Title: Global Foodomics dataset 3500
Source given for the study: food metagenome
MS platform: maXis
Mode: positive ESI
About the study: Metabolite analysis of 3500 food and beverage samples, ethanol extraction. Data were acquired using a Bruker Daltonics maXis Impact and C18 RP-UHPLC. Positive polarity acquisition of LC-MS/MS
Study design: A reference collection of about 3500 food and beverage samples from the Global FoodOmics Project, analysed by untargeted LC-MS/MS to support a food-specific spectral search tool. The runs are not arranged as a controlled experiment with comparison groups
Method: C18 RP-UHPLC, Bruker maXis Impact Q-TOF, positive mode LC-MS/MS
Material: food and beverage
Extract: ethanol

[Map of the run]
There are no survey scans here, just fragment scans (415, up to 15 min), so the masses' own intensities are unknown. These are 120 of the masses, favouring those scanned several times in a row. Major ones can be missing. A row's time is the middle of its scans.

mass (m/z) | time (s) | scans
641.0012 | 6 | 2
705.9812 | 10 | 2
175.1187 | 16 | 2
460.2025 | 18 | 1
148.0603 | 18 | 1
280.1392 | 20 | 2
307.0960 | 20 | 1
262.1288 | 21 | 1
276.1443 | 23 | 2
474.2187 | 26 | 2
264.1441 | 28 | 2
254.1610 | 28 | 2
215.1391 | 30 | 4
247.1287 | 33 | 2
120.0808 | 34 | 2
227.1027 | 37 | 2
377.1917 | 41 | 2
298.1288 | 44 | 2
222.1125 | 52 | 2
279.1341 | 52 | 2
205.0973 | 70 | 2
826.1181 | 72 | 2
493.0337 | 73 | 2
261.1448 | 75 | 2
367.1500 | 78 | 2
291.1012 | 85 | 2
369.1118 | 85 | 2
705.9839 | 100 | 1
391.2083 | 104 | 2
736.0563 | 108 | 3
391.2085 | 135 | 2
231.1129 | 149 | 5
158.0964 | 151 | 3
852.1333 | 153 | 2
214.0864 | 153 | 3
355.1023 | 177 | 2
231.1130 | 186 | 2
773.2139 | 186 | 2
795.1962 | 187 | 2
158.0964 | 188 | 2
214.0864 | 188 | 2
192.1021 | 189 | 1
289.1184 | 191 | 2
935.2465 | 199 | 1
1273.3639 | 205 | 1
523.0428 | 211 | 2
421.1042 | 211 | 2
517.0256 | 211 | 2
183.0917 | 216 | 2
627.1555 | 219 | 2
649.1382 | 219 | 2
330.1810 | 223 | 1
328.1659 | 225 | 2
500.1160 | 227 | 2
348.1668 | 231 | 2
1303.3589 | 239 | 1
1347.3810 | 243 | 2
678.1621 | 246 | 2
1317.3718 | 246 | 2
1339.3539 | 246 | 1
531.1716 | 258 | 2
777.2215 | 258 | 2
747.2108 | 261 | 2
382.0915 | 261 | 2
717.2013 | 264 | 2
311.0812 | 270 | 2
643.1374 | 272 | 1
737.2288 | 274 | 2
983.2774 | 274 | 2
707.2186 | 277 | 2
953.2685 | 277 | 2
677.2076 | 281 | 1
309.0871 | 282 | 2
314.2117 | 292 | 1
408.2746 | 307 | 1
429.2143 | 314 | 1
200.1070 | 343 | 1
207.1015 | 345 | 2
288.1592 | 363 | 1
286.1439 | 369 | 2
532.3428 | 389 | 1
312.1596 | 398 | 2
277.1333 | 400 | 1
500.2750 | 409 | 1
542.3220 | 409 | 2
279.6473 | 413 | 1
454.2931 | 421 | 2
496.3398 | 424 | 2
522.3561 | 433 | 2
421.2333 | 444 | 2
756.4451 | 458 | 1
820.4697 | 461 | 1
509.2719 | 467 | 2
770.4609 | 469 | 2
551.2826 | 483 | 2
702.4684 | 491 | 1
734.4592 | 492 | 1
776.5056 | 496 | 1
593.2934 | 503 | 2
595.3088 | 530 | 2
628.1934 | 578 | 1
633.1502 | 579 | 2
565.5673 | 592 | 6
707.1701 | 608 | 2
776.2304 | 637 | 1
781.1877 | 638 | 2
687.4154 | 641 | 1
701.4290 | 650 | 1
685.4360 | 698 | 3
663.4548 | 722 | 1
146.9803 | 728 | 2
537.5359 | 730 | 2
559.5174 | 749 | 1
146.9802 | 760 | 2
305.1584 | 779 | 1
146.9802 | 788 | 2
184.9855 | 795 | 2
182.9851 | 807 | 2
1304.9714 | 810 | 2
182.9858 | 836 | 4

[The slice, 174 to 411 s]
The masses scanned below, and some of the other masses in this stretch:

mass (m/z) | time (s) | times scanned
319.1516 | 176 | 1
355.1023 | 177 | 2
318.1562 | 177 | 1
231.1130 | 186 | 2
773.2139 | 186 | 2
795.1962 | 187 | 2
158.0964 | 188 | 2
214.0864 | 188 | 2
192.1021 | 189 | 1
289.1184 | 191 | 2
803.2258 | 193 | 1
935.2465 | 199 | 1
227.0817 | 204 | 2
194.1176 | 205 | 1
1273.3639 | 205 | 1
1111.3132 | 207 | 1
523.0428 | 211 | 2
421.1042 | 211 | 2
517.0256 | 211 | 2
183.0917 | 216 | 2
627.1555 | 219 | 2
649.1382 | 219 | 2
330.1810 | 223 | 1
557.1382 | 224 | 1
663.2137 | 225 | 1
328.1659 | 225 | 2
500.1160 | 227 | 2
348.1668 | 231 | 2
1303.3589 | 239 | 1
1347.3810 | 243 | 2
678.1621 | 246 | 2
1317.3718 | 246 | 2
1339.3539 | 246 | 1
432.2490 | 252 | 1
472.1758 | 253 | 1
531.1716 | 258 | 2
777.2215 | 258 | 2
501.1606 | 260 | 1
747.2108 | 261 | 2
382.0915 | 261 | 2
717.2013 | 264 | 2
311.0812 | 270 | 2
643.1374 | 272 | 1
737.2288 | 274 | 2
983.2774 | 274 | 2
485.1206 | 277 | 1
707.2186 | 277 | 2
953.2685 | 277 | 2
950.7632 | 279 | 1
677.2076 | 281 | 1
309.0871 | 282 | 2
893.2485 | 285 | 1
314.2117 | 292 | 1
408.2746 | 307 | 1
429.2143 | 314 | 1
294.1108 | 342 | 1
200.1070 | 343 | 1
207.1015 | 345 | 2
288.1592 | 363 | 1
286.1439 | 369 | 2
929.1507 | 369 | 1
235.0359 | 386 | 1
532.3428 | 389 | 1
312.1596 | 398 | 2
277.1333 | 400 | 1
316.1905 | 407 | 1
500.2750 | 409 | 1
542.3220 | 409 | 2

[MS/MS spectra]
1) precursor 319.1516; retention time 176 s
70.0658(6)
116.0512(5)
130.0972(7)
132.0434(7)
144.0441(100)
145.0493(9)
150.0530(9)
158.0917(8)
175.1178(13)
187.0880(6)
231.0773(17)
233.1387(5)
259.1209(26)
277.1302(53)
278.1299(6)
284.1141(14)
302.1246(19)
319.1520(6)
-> Best ion formula, uncertain: C14H19N6O3+. A better scan would help confirm this.
Assigned peaks:
  70.0658 = C4H8N+
  130.0972 = C5H12N3O+
  132.0434 = C8H6NO+
  144.0441 = C9H6NO+
  158.0917 = C6H12N3O2+
  231.0773 = C12H11N2O3+ loss of C2H8N4
  233.1387 = C12H17N4O+ loss of C2H2N2O2
  277.1302 = C13H17N4O3+ loss of CH2N2
  284.1141 = C14H14N5O2+ loss of H2O + NH3
  302.1246 = C14H16N5O3+ loss of NH3
  319.1520 = precursor

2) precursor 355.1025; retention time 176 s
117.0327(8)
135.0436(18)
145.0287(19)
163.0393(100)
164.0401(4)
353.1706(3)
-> Chlorogenic Acid, C16H18O9, [M+H]+, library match (level 2). SMILES O=C(C=Cc1ccc(O)c(O)c1)OC1CC(O)(C(=O)O)CC(O)C1O Ambiguous: Cryptochlorogenic acid (O=C(C=Cc1ccc(O)c(O)c1)OC1C(O)CC(O)(C(=O)O)CC1O) fits too.
Assigned peaks:
  117.0327 = C8H5O+
  135.0436 = C8H7O2+
  145.0287 = C9H5O2+
  163.0393 = C9H7O3+

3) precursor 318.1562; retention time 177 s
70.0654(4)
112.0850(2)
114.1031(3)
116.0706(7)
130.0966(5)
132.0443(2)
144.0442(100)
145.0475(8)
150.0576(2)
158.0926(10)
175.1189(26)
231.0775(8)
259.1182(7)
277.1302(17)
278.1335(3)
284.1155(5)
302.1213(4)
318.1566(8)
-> [M+H]+ of C15H19N5O3; best candidate, uncertain: N-(1H-indolyl-3-carbonyl)-arginine (2), N=C(N)NCCCC(NC(=O)c1c[nH]c2ccccc12)C(=O)O.
Assigned peaks:
  70.0654 = C4H8N+
  116.0706 = C5H10NO2+
  130.0966 = C5H12N3O+
  144.0442 = C9H6NO+
  158.0926 = C6H12N3O2+
  175.1189 = C6H15N4O2+
  259.1182 = C13H15N4O2+ loss of C2H5NO
  277.1302 = C13H17N4O3+ loss of C2H3N
  318.1566 = precursor
Chance of each structure for C15H19N5O3 [M+H]+:
  N-(1H-indolyl-3-carbonyl)-arginine (2), N=C(N)NCCCC(NC(=O)c1c[nH]c2ccccc12)C(=O)O 52%
  other 48%

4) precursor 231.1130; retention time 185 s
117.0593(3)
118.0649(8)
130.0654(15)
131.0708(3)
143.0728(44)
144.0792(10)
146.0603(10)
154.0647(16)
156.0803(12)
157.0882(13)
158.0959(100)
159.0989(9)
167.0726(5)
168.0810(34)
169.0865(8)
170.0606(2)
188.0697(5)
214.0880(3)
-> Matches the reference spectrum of Tetrahydroharman-3-carboxylic acid. Formula C13H14N2O2, ion [M+H]+, structure CC1NC(C(=O)O)Cc2c1[nH]c1ccccc21.
Assigned peaks:
  118.0649 = C8H8N+
  130.0654 = C9H8N+ indolylmethyl (quinolinium)
  143.0728 = C10H9N+•
  146.0603 = C9H8NO+ loss of C4H7NO
  154.0647 = C11H8N+ loss of C2H7NO2
  156.0803 = C11H10N+ loss of C2H5NO2
  157.0882 = C11H11N+•
  158.0959 = C11H12N+ loss of C2H3NO2
  168.0810 = C12H10N+ loss of CH5NO2
  188.0697 = C11H10NO2+ loss of C2H5N

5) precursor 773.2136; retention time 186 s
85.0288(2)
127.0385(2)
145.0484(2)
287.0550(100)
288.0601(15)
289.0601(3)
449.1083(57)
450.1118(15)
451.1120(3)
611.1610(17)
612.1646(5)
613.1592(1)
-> Ion formula C33H41O21+; adduct and structure open.
Assigned peaks:
  287.0550 = C15H11O6+
  449.1083 = C21H21O11+
  611.1610 = C27H31O16+

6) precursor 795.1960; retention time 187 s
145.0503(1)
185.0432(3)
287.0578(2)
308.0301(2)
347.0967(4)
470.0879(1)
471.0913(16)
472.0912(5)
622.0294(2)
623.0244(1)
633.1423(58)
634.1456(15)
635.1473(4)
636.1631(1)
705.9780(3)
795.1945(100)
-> [M+Na]+ of C33H40O21; a weak lead is Kaempferol 3,7,4'-O-triglucoside, O=c1c(OC2OC(CO)C(O)C(O)C2O)c(-c2ccc(OC3OC(CO)C(O)C(O)C3O)cc2)oc2cc(OC3OC(CO)C(O)C(O)C3O)cc(O)c12 or something close to it.
Assigned peaks:
  347.0967 = C14H19O10+
  471.0913 = C23H19O11+
  633.1423 = C27H30NaO16+
  795.1945 = precursor

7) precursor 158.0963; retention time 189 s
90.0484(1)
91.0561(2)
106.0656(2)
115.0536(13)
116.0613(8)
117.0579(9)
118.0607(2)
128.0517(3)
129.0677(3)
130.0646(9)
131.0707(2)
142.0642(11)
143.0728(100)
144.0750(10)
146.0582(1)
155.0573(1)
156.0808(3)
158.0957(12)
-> Ion formula C11H12N+; adduct and structure open. May be an in-source fragment.
Assigned peaks:
  115.0536 = C9H7+ loss of C2H5N
  130.0646 = C9H8N+ loss of C2H4
  142.0642 = C10H8N+ loss of CH4
  143.0728 = C10H9N+•
  158.0957 = precursor

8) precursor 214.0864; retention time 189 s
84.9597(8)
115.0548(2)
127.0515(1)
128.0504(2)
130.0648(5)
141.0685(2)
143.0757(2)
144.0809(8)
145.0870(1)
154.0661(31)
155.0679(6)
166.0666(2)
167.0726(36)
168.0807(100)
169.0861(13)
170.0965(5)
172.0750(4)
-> Comes out with scan 4, and the two masses fit one molecule, C13H14N2O2, as [M+H]+ there and [M+H-NH3]+ here. The ion is then C13H12NO2+.
Assigned peaks:
  130.0648 = C9H8N+ loss of C4H4O2
  144.0809 = C10H10N+ loss of C3H2O2
  167.0726 = C12H9N+•
  168.0807 = C12H10N+ loss of CH2O2
  170.0965 = C12H12N+ loss of CO2
  172.0750 = C11H10NO+ loss of C2H2O
Chance of each structure for C13H11NO2 [M+H]+:
  5-(1H-indol-3-yl)penta-2,4-dienoic acid, O=C(O)C=CC=Cc1c[nH]c2ccccc12 6%
  2-(3H-pyrrolo[1,2-a]indol-3-yl)acetic acid, O=C(O)CC1C=Cn2c1cc1ccccc12 5%
  other 89%

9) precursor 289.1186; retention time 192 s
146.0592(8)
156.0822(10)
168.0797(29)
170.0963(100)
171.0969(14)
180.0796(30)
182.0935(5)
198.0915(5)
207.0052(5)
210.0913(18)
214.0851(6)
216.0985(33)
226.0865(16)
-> C15H17N2O4+; most likely C15H16N2O4 as [M+H]+. No structure assigned.
Assigned peaks:
  146.0592 = C9H8NO+
  168.0797 = C12H10N+
  170.0963 = C12H12N+
  198.0915 = C13H12NO+ loss of C2H5NO3
  210.0913 = C14H12NO+ loss of CH5NO3
  214.0851 = C13H12NO2+ loss of C2H5NO2
  226.0865 = C14H12NO2+ loss of CH5NO2
Chance of each structure for C15H16N2O4 [M+H]+:
  O=C(O)CCC1NC(C(=O)O)Cc2c1[nH]c1ccccc21 49%
  O=C(O)CCC1(C(=O)O)NCCc2c1[nH]c1ccccc21 9%
  other 42%

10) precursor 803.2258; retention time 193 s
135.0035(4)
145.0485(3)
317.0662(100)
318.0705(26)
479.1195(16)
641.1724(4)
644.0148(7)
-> C34H43O22+; most likely C34H42O22 as [M+H]+. No structure assigned.
Assigned peaks:
  317.0662 = C16H13O7+
  479.1195 = C22H23O12+
  641.1724 = C28H33O17+
Chance of each structure for C34H42O22 [M+H]+:
  COc1cc(-c2oc3cc(OC4OC(COC5OC(CO)C(O)C(O)C5O)C(O)C(O)C4O)cc(O)c3c(=O)c2OC2OC(CO)C(O)C(O)C2O)ccc1O 21%
  Brassicoside, COc1cc(-c2oc3cc(OC4OC(CO)C(O)C(O)C4O)cc(O)c3c(=O)c2OC2OC(CO)C(O)C(O)C2OC2OC(CO)C(O)C(O)C2O)ccc1O 5%
  COc1cc(-c2oc3cc(OC4OC(CO)C(O)C(O)C4OC4OC(CO)C(O)C(O)C4O)cc(O)c3c(=O)c2OC2OC(CO)C(O)C(O)C2O)ccc1O (in silico) 5%
  Isorhamnetin 3-gentiobioside-7-glucoside, COc1cc(-c2oc3cc(OC4OC(CO)C(O)C(O)C4O)cc(O)c3c(=O)c2OC2OC(COC3OC(CO)C(O)C(O)C3O)C(O)C(O)C2O)ccc1O 4%
  other 65%

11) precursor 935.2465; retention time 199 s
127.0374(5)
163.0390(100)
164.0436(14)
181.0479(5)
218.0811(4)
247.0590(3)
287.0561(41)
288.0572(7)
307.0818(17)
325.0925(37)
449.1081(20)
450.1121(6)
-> [M+H]+ of C42H46O24; a weak lead is O=C(C=Cc1ccc(O)c(O)c1)OC1C(OC2C(Oc3c(-c4ccc(O)cc4)oc4cc(OC5OC(CO)C(O)C(O)C5O)cc(O)c4c3=O)OC(CO)C(O)C2O)OC(CO)C(O)C1O or something close to it.
Assigned peaks:
  163.0390 = C9H7O3+
  307.0818 = C15H15O7+
  325.0925 = C15H17O8+
  449.1081 = C21H21O11+
Chance of each structure for C42H46O24 [M+H]+:
  O=C(C=Cc1ccc(O)c(O)c1)OC1C(OC2C(Oc3c(-c4ccc(O)cc4)oc4cc(OC5OC(CO)C(O)C(O)C5O)cc(O)c4c3=O)OC(CO)C(O)C2O)OC(CO)C(O)C1O 36%
  O=C(C=Cc1ccc(O)c(O)c1)OC1C(O)C(CO)OC(OC2C(Oc3c(-c4ccc(O)cc4)oc4cc(OC5OC(CO)C(O)C(O)C5O)cc(O)c4c3=O)OC(CO)C(O)C2O)C1O 6%
  O=C(C=Cc1ccc(O)c(O)c1)OCC1OC(OC2C(Oc3c(-c4ccc(O)cc4)oc4cc(OC5OC(CO)C(O)C(O)C5O)cc(O)c4c3=O)OC(CO)C(O)C2O)C(O)C(O)C1O 6%
  O=C(C=Cc1ccc(O)c(O)c1)OCC1OC(Oc2c(-c3ccc(O)cc3)oc3cc(OC4OC(CO)C(O)C(O)C4O)cc(O)c3c2=O)C(OC2OC(CO)C(O)C(O)C2O)C(O)C1O 6%
  other 46%

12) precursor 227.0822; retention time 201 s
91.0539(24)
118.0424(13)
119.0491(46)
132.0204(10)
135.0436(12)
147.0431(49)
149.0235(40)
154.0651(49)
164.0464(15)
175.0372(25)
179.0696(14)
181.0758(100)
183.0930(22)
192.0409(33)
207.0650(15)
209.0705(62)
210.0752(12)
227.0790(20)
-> Best ion formula, uncertain: C13H11N2O2+.
Assigned peaks:
  91.0539 = C7H7+
  119.0491 = C8H7O+
  135.0436 = C8H7O2+ loss of C5H4N2
  147.0431 = C9H7O2+ loss of C4H4N2
  154.0651 = C11H8N+ loss of C2H3NO2
  181.0758 = C12H9N2+ loss of CH2O2
  209.0705 = C13H9N2O+ loss of H2O
  227.0790 = precursor

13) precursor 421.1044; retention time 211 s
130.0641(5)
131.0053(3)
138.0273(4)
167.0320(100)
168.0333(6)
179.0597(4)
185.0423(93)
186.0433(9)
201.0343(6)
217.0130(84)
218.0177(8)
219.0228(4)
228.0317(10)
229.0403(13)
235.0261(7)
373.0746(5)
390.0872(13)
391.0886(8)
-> C17H22N2NaO7S+; most likely C17H22N2O7S as [M+Na]+. No structure assigned.
Assigned peaks:
  130.0641 = C9H8N+
  167.0320 = C6H8NaO4+
  179.0597 = C12H7N2+
Chance of each structure for C17H22N2O7S [M+Na]+:
  COn1cc(CC(=NO)SC2OC(CO)C(O)C(O)C2O)c2ccccc21 (in silico) 20%
  other 80%

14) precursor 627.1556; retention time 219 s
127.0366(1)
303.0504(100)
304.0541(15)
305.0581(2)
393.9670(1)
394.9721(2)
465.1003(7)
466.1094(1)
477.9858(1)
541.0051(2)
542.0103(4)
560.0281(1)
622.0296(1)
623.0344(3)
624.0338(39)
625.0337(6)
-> Ion formula C27H31O17+; adduct and structure open. Likely class: Flavonoids.
Assigned peaks:
  303.0504 = C15H11O7+
Chance of each structure:
  Delphinidin 3,5-diglucoside, OCC1OC(Oc2cc3c(OC4OC(CO)C(O)C(O)C4O)cc(O)cc3[o+]c2-c2cc(O)c(O)c(O)c2)C(O)C(O)C1O as [M]+ 18%
  q-Gal-glu, O=c1c(OC2OC(CO)C(O)C(O)C2O)c(-c2ccc(O)c(O)c2)oc2cc(OC3OC(CO)C(O)C(O)C3O)cc(O)c12 as [M+H]+ 8%
  other 74%

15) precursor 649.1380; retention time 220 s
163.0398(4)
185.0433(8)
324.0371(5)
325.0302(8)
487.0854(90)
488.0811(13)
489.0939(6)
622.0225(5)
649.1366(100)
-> [M+Na]+ of C27H30O17; a weak lead is q-Gal-glu, O=c1c(OC2OC(CO)C(O)C(O)C2O)c(-c2ccc(O)c(O)c2)oc2cc(OC3OC(CO)C(O)C(O)C3O)cc(O)c12 or something close to it.
Assigned peaks:
  163.0398 = C9H7O3+
  487.0854 = C21H20NaO12+
  488.0811 = C19H20O15+•
  649.1366 = precursor

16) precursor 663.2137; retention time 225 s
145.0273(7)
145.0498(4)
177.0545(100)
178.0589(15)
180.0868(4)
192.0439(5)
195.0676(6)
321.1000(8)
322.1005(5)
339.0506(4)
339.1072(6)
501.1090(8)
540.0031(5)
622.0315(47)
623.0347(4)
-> [M+H-H2O]+ of C28H40O19; a weak lead is COc1cc(C=CC(=O)OCC2OC(OC3(CO)OC(CO)C(O)C3O)C(O)C(OC3OC(CO)C(O)C(O)C3O)C2O)ccc1O or something close to it.
Assigned peaks:
  177.0545 = C10H9O3+
  339.1072 = C16H19O8+
  501.1090 = C17H25O17+

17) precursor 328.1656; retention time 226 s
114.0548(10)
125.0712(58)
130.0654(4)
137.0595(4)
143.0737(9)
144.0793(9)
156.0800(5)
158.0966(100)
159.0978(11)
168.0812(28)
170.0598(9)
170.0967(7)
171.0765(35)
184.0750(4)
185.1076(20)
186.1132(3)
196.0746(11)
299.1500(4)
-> C18H22N3O3+; most likely C18H21N3O3 as [M+H]+. No structure assigned. Likely class: Harmala alkaloids.
Assigned peaks:
  114.0548 = C5H8NO2+
  125.0712 = C6H9N2O+
  130.0654 = C9H8N+
  156.0800 = C11H10N+
  158.0966 = C11H12N+
  168.0812 = C12H10N+
  170.0598 = C11H8NO+
  170.0967 = C12H12N+
  171.0765 = C7H11N2O3+
  185.1076 = C12H13N2+
Chance of each structure for C18H21N3O3 [M+H]+:
  CC1NC(C(=O)N2CCCC2C(=O)O)Cc2c1[nH]c1ccccc21 (in silico) 17%
  other 83%

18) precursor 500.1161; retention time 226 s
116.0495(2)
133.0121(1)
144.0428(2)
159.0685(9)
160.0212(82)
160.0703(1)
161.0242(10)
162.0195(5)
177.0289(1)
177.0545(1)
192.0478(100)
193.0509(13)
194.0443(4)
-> No formula scored well. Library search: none.

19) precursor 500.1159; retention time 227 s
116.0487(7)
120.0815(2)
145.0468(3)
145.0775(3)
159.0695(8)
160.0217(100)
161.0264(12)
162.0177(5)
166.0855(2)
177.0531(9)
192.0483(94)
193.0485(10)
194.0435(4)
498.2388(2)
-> Precursor ion composition C21H19FN7O5S+; no structure assigned.
Assigned peaks:
  116.0487 = C8H6N+
  159.0695 = C5H11N4S+

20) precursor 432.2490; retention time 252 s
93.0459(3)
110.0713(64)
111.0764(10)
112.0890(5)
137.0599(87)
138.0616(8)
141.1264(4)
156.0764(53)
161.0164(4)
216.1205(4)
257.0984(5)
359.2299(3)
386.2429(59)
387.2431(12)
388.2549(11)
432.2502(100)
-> C23H34N3O5+; most likely C23H33N3O5 as [M+H]+. No structure assigned.
Assigned peaks:
  110.0713 = C5H8N3+
  137.0599 = C8H9O2+
  141.1264 = C9H17O+
  156.0764 = C6H10N3O2+
  386.2429 = C22H32N3O3+ loss of CH2O2
  432.2502 = precursor
Chance of each structure for C23H33N3O5 [M+H]+:
  COc1cc(CCCCCCCCCC(=O)NC(Cc2cnc[nH]2)C(=O)O)ccc1O (in silico) 6%
  O=C(CCCCCCCCCCc1ccc(O)c(O)c1)NC(Cc1cnc[nH]1)C(=O)O (in silico) 3%
  CCCCCC(CC(=O)CCc1ccc(O)c(OC)c1)n1cnc(CC(N)C(=O)O)c1 (in silico) 3%
  other 88%

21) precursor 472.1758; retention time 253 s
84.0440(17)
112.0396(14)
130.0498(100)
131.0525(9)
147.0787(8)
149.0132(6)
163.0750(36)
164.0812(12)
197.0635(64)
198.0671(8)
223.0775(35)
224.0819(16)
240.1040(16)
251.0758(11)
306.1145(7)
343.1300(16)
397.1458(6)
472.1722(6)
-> [M+H]+ of C20H29N3O8S; a weak lead is CC(C)(C)c1cc(O)c(SCC(NC(=O)CCC(N)C(=O)O)C(=O)NCC(=O)O)cc1O or something close to it.
Assigned peaks:
  84.0440 = C4H6NO+
  112.0396 = C5H6NO2+
  130.0498 = C5H8NO3+
  163.0750 = C10H11O2+
  197.0635 = C10H13O2S+
  223.0775 = C10H13N3OS+•
  251.0758 = C9H15O8+
  472.1722 = precursor
Chance of each structure for C20H29N3O8S [M+H]+:
  CC(C)(C)c1cc(O)c(SCC(NC(=O)CCC(N)C(=O)O)C(=O)NCC(=O)O)cc1O 12%
  other 88%

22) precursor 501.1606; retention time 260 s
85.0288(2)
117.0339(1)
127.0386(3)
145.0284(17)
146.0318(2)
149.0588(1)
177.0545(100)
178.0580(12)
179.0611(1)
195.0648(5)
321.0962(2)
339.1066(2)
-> C22H29O13+; most likely C22H30O14 as [M+H-H2O]+. No structure assigned. Likely class: Cinnamic acids and derivatives.
Assigned peaks:
  145.0284 = C9H5O2+
  177.0545 = C10H9O3+
  195.0648 = C10H11O4+
Chance of each structure for C22H30O14 [M+H-H2O]+:
  Sibiricose A5, COc1cc(C=CC(=O)OC2C(O)C(CO)OC2(CO)OC2OC(CO)C(O)C(O)C2O)ccc1O 8%
  Arillatose B, COc1cc(C=CC(=O)OCC2OC(OC3(CO)OC(CO)C(O)C3O)C(O)C(O)C2O)ccc1O 6%
  other 86%

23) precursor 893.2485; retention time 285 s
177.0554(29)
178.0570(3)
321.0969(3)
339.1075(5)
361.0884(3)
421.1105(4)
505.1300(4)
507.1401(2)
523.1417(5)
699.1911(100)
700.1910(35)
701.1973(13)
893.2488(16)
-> C42H46NaO20+; most likely C42H46O20 as [M+Na]+. No structure assigned.
Assigned peaks:
  177.0554 = C10H9O3+
  339.1075 = C16H19O8+
  505.1300 = C22H26NaO12+
  523.1417 = C22H28NaO13+
  893.2488 = precursor

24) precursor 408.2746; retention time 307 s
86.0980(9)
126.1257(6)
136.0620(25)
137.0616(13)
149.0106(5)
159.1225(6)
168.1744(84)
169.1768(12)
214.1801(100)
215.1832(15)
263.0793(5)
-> Small ions: 168.1744 C11H22N+, 136.0620 C5H6N5+. Ranked ion formulas (unconfirmed): C23H38NO5+, score 0.35. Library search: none.

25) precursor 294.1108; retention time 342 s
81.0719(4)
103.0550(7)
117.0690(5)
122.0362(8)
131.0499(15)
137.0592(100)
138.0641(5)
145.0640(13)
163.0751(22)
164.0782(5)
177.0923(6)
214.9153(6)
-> [M+Na]+ of C16H17NO3, probably Piperyline, O=C(C=CC=Cc1ccc2c(c1)OCO2)N1CCCC1. This ion alone may not settle the call.
Assigned peaks:
  103.0550 = C8H7+
  117.0690 = C9H9+
  131.0499 = C9H7O+
  137.0592 = C8H9O2+
  145.0640 = C10H9O+
  163.0751 = C10H11O2+

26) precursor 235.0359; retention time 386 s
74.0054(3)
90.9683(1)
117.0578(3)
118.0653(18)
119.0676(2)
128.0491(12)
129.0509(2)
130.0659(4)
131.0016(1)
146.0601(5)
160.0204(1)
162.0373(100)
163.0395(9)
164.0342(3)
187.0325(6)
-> C11H11N2S2+; most likely C11H10N2S2 as [M+H]+. No structure assigned.
Assigned peaks:
  118.0653 = C8H8N+
  128.0491 = C9H6N+
  162.0373 = C9H8NS+ loss of C2H3NS
  187.0325 = C10H7N2S+ loss of CH4S
Chance of each structure for C11H10N2S2 [M+H]+:
  Cyclobrassinin, CSC1=NCc2c([nH]c3ccccc23)S1 45%
  2-methylsulfanyl-4,5-dihydro-[1,3]thiazino[5,6-b]indole, CSC1=NCc2[nH]c3ccccc3c2S1 12%
  CSC1=NCc2c[nH]c3cccc(c23)S1 4%
  other 39%

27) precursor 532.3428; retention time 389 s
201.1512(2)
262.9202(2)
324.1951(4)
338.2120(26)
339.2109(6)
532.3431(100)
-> Ranked ion formulas (unconfirmed): C34H46NO4+, score 0.69. If C34H46NO4+: fragment formulas: 339.2109 C26H27+, 338.2120 C22H28NO2+, 324.1951 C21H26NO2+. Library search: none.

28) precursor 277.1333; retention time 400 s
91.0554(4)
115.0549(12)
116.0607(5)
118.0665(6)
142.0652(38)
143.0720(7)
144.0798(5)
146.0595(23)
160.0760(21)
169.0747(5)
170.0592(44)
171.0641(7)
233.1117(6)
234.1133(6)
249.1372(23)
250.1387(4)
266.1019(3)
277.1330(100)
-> Mass differences fit CO to 249.1372. Small ions: 142.0652 C10H8N+. No formula scored well. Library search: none.

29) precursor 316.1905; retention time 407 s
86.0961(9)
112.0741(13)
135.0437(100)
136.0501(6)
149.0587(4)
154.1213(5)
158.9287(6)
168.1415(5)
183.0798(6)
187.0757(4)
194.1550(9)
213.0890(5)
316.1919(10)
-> Ion formula C19H26NO3+; adduct and structure open. Likely class: Benzodioxoles. A better scan would help confirm this.
Assigned peaks:
  86.0961 = C5H12N+
  135.0437 = C8H7O2+
  149.0587 = C9H9O2+
  183.0798 = C13H11O+
  187.0757 = C12H11O2+
  316.1919 = precursor

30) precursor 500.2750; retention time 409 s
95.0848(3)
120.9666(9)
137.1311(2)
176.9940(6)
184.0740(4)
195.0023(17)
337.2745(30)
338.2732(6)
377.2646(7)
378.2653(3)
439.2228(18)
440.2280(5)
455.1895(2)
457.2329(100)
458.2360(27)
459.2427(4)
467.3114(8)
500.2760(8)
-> Tentatively the lipid LPE 18:2 (C23H44NO7P, [M+Na]+).
Assigned peaks:
  195.0023 = C3H9NaO6P+
  337.2745 = C21H37O3+
  439.2228 = C21H37NaO6P+ loss of C2H7NO
  457.2329 = C21H39NaO7P+ loss of C2H5N
  500.2760 = precursor

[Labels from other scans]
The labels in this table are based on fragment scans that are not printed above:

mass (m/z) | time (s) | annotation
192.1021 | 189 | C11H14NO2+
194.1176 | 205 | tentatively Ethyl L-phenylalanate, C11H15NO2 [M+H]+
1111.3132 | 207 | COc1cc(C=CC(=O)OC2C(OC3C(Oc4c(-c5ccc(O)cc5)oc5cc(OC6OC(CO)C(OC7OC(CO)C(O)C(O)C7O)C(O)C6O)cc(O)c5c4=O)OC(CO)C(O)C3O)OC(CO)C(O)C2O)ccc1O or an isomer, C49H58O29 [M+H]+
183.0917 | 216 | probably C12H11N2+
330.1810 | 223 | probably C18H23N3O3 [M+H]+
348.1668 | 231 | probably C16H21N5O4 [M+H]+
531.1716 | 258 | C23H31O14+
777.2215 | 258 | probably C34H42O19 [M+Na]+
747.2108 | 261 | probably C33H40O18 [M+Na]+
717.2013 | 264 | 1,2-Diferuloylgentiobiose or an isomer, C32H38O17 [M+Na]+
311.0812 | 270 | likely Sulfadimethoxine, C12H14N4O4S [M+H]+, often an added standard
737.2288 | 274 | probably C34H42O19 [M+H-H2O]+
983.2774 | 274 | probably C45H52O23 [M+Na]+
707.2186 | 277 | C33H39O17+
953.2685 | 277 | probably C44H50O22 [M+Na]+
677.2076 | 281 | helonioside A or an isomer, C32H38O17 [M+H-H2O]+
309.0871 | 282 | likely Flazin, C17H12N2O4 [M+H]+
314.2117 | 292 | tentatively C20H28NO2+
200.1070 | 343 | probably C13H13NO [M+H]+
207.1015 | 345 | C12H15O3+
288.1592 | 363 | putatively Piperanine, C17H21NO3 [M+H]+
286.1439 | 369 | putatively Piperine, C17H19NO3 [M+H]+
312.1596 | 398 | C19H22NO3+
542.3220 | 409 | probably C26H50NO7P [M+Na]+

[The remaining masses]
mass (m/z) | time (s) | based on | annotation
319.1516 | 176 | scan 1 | tentatively C14H19N6O3+
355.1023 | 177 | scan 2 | putatively Chlorogenic Acid or an isomer, C16H18O9 [M+H]+
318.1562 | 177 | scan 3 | tentatively N-(1H-indolyl-3-carbonyl)-arginine (2), C15H19N5O3 [M+H]+
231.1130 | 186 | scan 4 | putatively Tetrahydroharman-3-carboxylic acid, C13H14N2O2 [M+H]+
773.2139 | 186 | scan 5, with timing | probably [M+H]+ of the molecule that gives 795.1962 (tentatively Kaempferol 3,7,4'-O-triglucoside or an isomer)
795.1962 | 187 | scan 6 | tentatively Kaempferol 3,7,4'-O-triglucoside or an isomer, C33H40O21 [M+Na]+
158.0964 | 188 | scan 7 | C11H12N+
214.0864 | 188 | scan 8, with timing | probably [M+H-NH3]+ of the molecule that gives 231.1130 (putatively Tetrahydroharman-3-carboxylic acid)
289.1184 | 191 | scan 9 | probably C15H16N2O4 [M+H]+
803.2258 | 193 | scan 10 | probably C34H42O22 [M+H]+
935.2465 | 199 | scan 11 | tentatively O=C(C=Cc1ccc(O)c(O)c1)OC1C(OC2C(Oc3c(-c4ccc(O)cc4)oc4cc(OC5OC(CO)C(O)C(O)C5O)cc(O)c4c3=O)OC(CO)C(O)C2O)OC(CO)C(O)C1O or an isomer, C42H46O24 [M+H]+
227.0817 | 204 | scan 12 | tentatively C13H11N2O2+
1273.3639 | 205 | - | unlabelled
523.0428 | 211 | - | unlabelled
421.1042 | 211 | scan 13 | probably C17H22N2O7S [M+Na]+
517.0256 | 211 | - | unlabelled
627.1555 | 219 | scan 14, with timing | probably [M+H]+ of the molecule that gives 649.1382 (tentatively q-Gal-glu or an isomer)
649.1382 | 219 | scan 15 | tentatively q-Gal-glu or an isomer, C27H30O17 [M+Na]+
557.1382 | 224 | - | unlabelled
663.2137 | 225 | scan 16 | tentatively COc1cc(C=CC(=O)OCC2OC(OC3(CO)OC(CO)C(O)C3O)C(O)C(OC3OC(CO)C(O)C(O)C3O)C2O)ccc1O or an isomer, C28H40O19 [M+H-H2O]+
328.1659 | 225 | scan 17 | probably C18H21N3O3 [M+H]+
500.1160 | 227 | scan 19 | C21H19FN7O5S+
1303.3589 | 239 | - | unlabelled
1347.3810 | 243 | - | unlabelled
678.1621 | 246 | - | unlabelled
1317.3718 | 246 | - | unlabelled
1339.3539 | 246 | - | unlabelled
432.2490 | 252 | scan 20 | probably C23H33N3O5 [M+H]+
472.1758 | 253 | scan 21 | tentatively CC(C)(C)c1cc(O)c(SCC(NC(=O)CCC(N)C(=O)O)C(=O)NCC(=O)O)cc1O or an isomer, C20H29N3O8S [M+H]+
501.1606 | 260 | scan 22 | probably C22H30O14 [M+H-H2O]+
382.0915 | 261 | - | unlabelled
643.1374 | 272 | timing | probably [2M+Na]+ of the molecule that gives 311.0812 (likely Sulfadimethoxine), often an added standard
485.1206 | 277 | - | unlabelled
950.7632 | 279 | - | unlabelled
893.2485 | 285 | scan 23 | probably C42H46O20 [M+Na]+
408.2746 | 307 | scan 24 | unlabelled
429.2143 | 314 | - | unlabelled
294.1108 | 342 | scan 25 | likely Piperyline, C16H17NO3 [M+Na]+
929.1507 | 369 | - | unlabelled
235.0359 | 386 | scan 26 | probably C11H10N2S2 [M+H]+
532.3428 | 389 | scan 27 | unlabelled
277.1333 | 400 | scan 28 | unlabelled
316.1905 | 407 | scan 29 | probably C19H26NO3+
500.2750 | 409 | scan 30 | tentatively LPE 18:2, C23H44NO7P [M+Na]+

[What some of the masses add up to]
- At 186 s, 2 masses probably come from one molecule, putatively Tetrahydroharman-3-carboxylic acid (C13H14N2O2): 231.1130 [M+H]+ and 214.0864 [M+H-NH3]+.
- At 187 s, 2 masses probably come from one molecule, tentatively Kaempferol 3,7,4'-O-triglucoside or an isomer (C33H40O21): 795.1962 [M+Na]+ and 773.2139 [M+H]+.
- At 219 s, 2 masses probably come from one molecule, tentatively q-Gal-glu or an isomer (C27H30O17): 649.1382 [M+Na]+ and 627.1555 [M+H]+.
- At 270 s, 2 masses probably come from one molecule, likely Sulfadimethoxine (C12H14N4O4S), often an added standard: 311.0812 [M+H]+ and 643.1374 [2M+Na]+.